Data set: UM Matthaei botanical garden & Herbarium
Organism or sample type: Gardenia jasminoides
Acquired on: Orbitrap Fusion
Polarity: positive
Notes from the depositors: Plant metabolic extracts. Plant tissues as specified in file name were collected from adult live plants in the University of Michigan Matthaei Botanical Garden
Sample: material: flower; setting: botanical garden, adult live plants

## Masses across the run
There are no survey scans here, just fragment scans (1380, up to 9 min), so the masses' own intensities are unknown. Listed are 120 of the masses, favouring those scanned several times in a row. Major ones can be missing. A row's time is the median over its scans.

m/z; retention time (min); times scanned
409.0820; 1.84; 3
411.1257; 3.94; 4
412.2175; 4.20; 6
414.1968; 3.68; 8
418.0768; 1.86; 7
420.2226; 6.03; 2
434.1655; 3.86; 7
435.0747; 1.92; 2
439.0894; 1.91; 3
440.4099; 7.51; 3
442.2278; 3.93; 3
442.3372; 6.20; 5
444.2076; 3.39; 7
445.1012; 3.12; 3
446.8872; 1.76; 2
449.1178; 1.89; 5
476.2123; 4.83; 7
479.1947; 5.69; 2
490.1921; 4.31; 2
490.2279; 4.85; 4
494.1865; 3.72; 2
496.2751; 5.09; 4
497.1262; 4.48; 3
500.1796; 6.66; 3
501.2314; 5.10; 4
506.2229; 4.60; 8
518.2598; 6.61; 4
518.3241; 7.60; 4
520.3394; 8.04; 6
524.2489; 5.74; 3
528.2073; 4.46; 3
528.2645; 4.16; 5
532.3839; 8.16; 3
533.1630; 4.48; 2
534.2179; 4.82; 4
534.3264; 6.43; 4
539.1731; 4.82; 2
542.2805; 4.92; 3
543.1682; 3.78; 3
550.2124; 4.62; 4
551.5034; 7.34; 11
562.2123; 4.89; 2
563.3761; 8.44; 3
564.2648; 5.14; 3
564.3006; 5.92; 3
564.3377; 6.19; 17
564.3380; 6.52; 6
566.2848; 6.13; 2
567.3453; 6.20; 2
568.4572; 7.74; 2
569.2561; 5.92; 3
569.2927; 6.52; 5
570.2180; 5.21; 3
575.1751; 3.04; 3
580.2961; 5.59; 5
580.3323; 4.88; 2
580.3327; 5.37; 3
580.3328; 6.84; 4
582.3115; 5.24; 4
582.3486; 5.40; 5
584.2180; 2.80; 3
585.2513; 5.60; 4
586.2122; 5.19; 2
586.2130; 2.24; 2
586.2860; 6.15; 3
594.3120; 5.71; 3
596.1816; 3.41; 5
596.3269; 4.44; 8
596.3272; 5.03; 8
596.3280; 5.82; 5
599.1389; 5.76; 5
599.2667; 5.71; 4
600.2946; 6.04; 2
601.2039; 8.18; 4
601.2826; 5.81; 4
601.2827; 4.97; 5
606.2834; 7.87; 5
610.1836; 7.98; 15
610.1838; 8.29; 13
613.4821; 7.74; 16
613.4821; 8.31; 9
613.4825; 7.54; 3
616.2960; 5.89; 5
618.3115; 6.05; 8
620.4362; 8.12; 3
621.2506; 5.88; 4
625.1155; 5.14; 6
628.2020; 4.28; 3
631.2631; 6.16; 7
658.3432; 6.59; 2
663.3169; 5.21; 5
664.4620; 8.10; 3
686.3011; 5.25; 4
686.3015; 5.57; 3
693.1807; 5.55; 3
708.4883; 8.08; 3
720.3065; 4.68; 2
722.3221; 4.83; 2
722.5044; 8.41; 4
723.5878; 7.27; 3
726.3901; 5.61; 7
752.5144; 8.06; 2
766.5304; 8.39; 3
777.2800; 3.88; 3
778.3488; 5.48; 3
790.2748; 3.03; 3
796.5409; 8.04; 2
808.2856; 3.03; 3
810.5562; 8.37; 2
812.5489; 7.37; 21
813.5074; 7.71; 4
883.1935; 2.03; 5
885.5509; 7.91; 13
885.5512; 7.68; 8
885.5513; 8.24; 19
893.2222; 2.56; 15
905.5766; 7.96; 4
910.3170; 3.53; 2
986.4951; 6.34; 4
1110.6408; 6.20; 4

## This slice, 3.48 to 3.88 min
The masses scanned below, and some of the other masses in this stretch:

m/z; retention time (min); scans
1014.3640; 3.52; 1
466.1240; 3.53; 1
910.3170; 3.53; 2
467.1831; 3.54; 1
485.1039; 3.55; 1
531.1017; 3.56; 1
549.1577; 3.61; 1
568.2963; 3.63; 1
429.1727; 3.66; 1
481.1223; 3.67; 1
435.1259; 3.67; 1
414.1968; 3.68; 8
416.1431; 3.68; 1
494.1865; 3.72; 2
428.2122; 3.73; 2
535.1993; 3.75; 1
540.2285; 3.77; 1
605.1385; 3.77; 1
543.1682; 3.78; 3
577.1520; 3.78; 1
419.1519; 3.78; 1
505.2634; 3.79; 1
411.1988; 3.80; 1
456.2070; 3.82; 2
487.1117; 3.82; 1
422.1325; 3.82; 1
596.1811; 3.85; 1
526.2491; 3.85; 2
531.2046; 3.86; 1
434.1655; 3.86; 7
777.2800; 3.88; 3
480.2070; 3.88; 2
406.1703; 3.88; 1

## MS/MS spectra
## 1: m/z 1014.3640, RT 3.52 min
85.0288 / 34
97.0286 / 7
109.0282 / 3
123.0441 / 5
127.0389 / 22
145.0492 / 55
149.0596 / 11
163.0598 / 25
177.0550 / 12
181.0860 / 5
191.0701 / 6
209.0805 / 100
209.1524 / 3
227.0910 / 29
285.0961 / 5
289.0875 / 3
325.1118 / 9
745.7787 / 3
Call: By mass alone: 127.0389 C6H7O3+, 97.0286 C5H5O2+, 85.0288 C4H5O2+.

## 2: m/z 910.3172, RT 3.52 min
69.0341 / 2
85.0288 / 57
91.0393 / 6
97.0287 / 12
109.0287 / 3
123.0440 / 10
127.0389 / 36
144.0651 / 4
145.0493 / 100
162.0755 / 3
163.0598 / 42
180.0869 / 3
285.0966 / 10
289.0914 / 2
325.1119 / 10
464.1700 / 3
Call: Ion C38H56NO24+, likely [M+NH4]+ of C38H52O24; structure open. Confidence 0.81.

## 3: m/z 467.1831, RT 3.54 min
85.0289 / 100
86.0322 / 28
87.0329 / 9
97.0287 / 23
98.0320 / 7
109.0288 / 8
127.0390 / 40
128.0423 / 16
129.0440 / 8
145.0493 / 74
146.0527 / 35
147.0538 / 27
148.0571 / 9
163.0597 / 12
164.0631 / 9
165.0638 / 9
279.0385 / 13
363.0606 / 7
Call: By mass alone: 145.0493 C6H9O4+, 127.0390 C6H7O3+, 109.0288 C6H5O2+, 97.0287 C5H5O2+, 85.0289 C4H5O2+.

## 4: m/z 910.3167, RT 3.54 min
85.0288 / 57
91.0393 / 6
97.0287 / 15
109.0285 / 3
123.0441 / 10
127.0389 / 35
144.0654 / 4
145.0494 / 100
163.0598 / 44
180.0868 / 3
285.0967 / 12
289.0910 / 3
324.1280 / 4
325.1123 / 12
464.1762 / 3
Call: Ion C38H56NO24+, likely [M+NH4]+ of C38H52O24; structure open. Confidence 0.81.

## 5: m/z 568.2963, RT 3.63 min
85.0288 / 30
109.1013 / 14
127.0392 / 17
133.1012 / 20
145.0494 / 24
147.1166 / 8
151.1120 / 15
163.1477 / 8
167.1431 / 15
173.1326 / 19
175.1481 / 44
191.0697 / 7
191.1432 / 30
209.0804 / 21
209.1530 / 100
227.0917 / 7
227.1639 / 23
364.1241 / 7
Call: Fragment formulas: 227.1639 C13H23O3+, 209.1530 C13H21O2+, 191.1432 C13H19O+, 175.1481 C13H19+, 145.0494 C6H9O4+, 85.0288 C4H5O2+. Ion C25H46NO13+, likely [M+NH4]+ of C25H42O13; structure open. Confidence 0.94.

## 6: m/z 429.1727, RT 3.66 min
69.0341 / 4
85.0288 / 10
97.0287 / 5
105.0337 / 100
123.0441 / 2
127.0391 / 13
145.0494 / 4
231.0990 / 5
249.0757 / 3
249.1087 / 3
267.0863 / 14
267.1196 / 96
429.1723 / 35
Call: Tentative formulas, best first: C15H29N2O12+, score 0.09. Losses from the precursor: C6H10O5 to 267.1196. By mass alone: 127.0391 C6H7O3+, 85.0288 C4H5O2+.

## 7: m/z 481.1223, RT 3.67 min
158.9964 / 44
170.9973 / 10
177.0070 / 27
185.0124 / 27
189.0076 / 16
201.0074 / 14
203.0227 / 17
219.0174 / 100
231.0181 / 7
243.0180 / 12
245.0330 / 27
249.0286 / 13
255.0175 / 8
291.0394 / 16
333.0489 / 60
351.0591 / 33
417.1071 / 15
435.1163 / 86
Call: Losses from the precursor: CH2O2 to 435.1163, CH2O2 + H2O to 417.1071.

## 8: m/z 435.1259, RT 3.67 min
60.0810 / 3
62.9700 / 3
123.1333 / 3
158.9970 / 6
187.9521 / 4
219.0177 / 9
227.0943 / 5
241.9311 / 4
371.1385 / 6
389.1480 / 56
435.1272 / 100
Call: Composition C16H28KO11+; not identified further. Another ion of the same compound would help confirm this.

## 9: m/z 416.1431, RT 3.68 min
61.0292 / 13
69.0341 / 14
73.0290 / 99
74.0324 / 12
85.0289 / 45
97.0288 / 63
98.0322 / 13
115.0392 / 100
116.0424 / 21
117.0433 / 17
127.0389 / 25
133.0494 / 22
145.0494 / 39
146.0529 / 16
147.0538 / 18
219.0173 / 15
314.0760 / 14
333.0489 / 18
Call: By mass alone: 145.0494 C6H9O4+, 127.0389 C6H7O3+, 115.0392 C5H7O3+, 97.0288 C5H5O2+, 85.0289 C4H5O2+.

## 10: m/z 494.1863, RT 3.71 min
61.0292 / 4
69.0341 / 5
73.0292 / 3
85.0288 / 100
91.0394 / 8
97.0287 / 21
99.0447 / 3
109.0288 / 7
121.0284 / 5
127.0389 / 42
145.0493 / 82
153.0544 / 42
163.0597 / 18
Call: Peaks explained: 153.0544 C8H9O3+, 145.0493 C6H9O4+, 127.0389 C6H7O3+, 85.0288 C4H5O2+. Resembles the [M+NH4]+ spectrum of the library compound (C=CCc1ccc(OC2OC(COC3OC(CO)C(O)C(O)C3O)C(O)C(O)C2O)c(O)c1, m/z 492.2076); the precursor differs by +O -CH2. (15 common, 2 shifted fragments) Ion C20H32NO13+, neutral C20H28O13. The link is tentative.

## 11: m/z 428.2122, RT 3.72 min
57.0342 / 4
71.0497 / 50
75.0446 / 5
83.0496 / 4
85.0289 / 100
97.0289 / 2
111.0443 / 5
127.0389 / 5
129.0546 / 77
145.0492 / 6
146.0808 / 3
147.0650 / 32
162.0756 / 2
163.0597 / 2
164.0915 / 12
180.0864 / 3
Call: Ion C17H34NO11+, likely [M+NH4]+ of C17H30O11; structure open. Confidence 0.98.

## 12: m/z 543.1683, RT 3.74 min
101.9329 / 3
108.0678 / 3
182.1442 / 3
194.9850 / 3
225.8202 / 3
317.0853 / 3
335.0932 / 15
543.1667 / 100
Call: Composition C22H32NaO14+; not identified further. A better scan would help confirm this.

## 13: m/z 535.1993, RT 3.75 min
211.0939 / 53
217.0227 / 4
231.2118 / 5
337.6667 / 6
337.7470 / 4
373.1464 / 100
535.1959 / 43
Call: Tentative composition C21H36NaO14+. Confidence 0.86.

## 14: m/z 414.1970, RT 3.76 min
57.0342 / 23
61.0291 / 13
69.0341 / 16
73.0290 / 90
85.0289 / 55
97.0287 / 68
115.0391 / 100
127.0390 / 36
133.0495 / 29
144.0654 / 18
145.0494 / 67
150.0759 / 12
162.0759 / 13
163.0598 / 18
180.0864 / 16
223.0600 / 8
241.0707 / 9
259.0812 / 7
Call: Fragment formulas: 145.0494 C6H9O4+, 115.0391 C5H7O3+, 97.0287 C5H5O2+, 73.0290 C3H5O2+. Level 3: related to the [M+NH4]+ ion of 3-Hexenylvicianoside, CCC=CCCOC1OC(COC2OCC(O)C(O)C2O)C(O)C(O)C1O, with +O -CH2 (+1.9793 Da). 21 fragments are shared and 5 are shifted. Likely C16H28O11, observed as [M+NH4]+. The scaffold is a hypothesis.

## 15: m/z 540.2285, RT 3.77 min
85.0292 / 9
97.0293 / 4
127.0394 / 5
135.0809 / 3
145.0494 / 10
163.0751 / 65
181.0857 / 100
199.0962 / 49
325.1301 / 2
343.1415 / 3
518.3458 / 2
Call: Peaks explained: 199.0962 C10H15O4+, 181.0857 C10H13O3+, 163.0751 C10H11O2+, 145.0494 C6H9O4+. Ion C22H38NO14+, likely [M+NH4]+ of C22H34O14; structure open. Confidence 0.97.
Candidates for C22H34O14 [M+NH4]+, with the chance of each:
- CC1CCC2C(C(=O)OC3OC(CO)C(O)C(O)C3O)=COC(OC3OC(CO)C(O)C(O)C3O)C12: 17%
- CC1CCC2C(C(=O)O)=COC(OC3OC(COC4OC(CO)C(O)C(O)C4O)C(O)C(O)C3O)C12: 11%
- other: 72%

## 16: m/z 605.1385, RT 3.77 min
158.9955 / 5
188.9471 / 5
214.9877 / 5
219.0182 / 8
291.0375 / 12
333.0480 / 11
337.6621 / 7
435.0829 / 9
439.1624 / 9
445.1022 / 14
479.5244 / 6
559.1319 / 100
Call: Tentative composition C26H28NaO15+. The selected precursor is its M+2 isotope peak.

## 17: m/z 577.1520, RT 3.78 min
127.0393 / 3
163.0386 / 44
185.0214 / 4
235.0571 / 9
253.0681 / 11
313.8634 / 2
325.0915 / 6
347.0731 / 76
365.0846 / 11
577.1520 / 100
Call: Fragments: 347.0731 C15H16NaO8+, 163.0386 C9H7O3+. Ion C25H30NaO14+, likely [M+Na]+ of C25H30O14; structure open. Confidence 0.99.
Candidates for C25H30O14 [M+Na]+, with the chance of each:
- Lippioside II, CC1(O)C(O)CC2C(C(=O)O)=COC(OC3OC(COC(=O)C=Cc4ccc(O)c(O)c4)C(O)C(O)C3O)C21: 17%
- CC1C(O)C(O)C2C(C(=O)O)=COC(OC3OC(CO)C(O)C(O)C3OC(=O)C=Cc3ccc(O)c(O)c3)C12 (in silico): 8%
- CC1(O)C(O)CC2C(C(=O)O)=COC(OC3OC(CO)C(O)C(O)C3OC(=O)C=Cc3ccc(O)c(O)c3)C21 (in silico): 4%
- O=C(C=Cc1ccc(O)c(O)c1)OC1C(OC2OC=C(C(=O)O)C3CC(O)C(CO)C23)OC(CO)C(O)C1O (in silico): 3%
- other: 68%

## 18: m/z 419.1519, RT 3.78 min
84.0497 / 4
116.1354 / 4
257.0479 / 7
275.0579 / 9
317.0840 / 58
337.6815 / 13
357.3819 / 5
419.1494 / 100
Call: Tentative formulas, best first: C22H27O6S+, score 0.66; C25H24ClN2O2+, score 0.11. Assuming C22H27O6S+: peaks explained: 317.0840 C17H17O4S+, 275.0579 C11H15O6S+, 257.0479 C11H13O5S+.

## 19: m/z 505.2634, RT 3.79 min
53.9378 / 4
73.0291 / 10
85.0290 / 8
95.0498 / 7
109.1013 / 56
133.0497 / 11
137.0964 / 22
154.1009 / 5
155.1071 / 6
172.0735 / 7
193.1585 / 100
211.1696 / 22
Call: Assigned ions: 193.1585 C13H21O+, 109.1013 C8H13+. Tentatively CC1=C(CCC(C)OC2OC(COC3OCC(O)C(O)C3O)C(O)C(O)C2O)C(C)(C)CC(=O)C1 or a related isomer (C24H40O11, [M+H]+). Confidence 0.58.

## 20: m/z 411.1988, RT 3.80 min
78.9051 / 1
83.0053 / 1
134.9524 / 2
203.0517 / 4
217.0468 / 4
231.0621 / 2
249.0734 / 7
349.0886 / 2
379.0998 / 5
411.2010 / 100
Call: Assigned product ions: 249.0734 C11H14NaO5+, 203.0517 C6H12NaO6+. Tentative composition C19H32NaO8+. Confidence 0.73.
Candidates for C19H32O8 [M+Na]+, with the chance of each:
- Dihydroroseoside, CC(C=CC1(O)C(C)CC(=O)CC1(C)C)OC1OC(CO)C(O)C(O)C1O: 14%
- other: 86%

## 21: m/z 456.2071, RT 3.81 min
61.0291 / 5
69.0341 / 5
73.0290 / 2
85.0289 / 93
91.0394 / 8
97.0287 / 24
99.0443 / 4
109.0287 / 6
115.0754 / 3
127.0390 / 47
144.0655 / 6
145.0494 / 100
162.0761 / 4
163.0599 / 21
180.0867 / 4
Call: Peaks explained: 145.0494 C6H9O4+, 127.0390 C6H7O3+, 85.0289 C4H5O2+. Ion C18H34NO12+, likely [M+NH4]+ of C18H30O12; structure open. Confidence 0.96.

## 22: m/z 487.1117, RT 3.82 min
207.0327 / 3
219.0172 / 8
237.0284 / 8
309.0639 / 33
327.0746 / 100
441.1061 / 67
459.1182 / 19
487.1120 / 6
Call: Tentative formulas, best first: C18H23N4O10S+, score 0.09. Losses from the precursor: CO to 459.1182, CH2O2 to 441.1061.

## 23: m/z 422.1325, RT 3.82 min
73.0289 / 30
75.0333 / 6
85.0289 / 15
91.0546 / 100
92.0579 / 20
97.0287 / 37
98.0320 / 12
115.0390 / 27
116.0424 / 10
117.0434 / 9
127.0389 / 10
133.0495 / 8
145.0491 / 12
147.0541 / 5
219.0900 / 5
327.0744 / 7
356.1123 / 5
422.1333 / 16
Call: By mass alone: 115.0390 C5H7O3+, 97.0287 C5H5O2+, 91.0546 C7H7+, 85.0289 C4H5O2+, 73.0289 C3H5O2+.

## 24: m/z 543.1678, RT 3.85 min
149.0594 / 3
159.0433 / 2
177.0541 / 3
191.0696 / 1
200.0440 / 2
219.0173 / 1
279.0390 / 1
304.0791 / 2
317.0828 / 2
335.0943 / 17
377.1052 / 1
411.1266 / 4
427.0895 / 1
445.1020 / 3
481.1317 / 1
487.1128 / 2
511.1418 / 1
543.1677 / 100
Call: Fragment formulas: 411.1266 C17H24NaO10+, 335.0943 C11H20NaO10+, 177.0541 C10H9O3+, 149.0594 C9H9O2+. Ion C22H32NaO14+, likely [M+Na]+ of C22H32O14; structure open. Confidence 0.99.
Candidates for C22H32O14 [M+Na]+, with the chance of each:
- COC(=O)C1=COC(OC2OC(COC3OCC(O)C(O)C3O)C(O)C(O)C2O)C2C(CO)=CCC12: 15%
- COC(=O)C1=COC(OC2OC(COC3OCC(O)C(O)C3O)C(O)C(O)C2O)C2C1=CCC2(C)O (in silico): 8%
- COC(=O)C1=COC(OC2OC(COC3OCC(O)(CO)C3O)C(O)C(O)C2O)C2C(CO)=CCC12: 5%
- other: 72%

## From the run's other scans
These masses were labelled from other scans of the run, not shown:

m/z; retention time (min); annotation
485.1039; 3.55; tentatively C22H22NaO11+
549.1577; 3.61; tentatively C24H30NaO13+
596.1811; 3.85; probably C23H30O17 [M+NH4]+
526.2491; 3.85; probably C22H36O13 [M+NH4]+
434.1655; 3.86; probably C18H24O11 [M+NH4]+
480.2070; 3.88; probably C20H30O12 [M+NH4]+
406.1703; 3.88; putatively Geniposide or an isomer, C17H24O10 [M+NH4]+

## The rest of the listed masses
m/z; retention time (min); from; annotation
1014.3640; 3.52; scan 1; unassigned
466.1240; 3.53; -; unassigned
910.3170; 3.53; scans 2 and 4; probably C38H52O24 [M+NH4]+
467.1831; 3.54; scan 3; unassigned
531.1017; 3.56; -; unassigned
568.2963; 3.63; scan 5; probably C25H42O13 [M+NH4]+
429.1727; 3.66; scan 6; unassigned
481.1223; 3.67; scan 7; unassigned
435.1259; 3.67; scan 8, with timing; probably [M+K]+ of the molecule that gives 414.1968 (C16H28O11)
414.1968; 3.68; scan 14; probably C16H28O11 [M+NH4]+
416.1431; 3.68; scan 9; unassigned
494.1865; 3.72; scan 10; probably C20H28O13 [M+NH4]+
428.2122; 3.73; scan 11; probably C17H30O11 [M+NH4]+
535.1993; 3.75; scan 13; tentatively C21H36NaO14+
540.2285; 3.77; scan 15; probably C22H34O14 [M+NH4]+
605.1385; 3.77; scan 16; perhaps an isotope peak of C26H28NaO15+
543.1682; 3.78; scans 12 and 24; probably C22H32O14 [M+Na]+
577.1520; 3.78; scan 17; probably C25H30O14 [M+Na]+
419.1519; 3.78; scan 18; unassigned
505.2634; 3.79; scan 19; tentatively CC1=C(CCC(C)OC2OC(COC3OCC(O)C(O)C3O)C(O)C(O)C2O)C(C)(C)CC(=O)C1 or an isomer, C24H40O11 [M+H]+
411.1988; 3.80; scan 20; tentatively C19H32NaO8+
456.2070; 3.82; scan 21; probably C18H30O12 [M+NH4]+
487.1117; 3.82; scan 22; unassigned
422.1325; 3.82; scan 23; unassigned
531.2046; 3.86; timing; probably [M+Na]+ of the molecule that gives 526.2491 (C22H36O13)
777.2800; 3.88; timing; probably [2M+H]+ of the molecule that gives 406.1703 (putatively Geniposide or an isomer)

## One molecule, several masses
- At 3.68 min, 2 masses probably come from one molecule, C16H28O11: 414.1968 [M+NH4]+ and 435.1259 [M+K]+.
- At 3.85 min, 2 masses probably come from one molecule, C22H36O13: 526.2491 [M+NH4]+ and 531.2046 [M+Na]+.
- At 3.88 min, 2 masses probably come from one molecule, putatively Geniposide or an isomer (C17H24O10): 406.1703 [M+NH4]+ and 777.2800 [2M+H]+.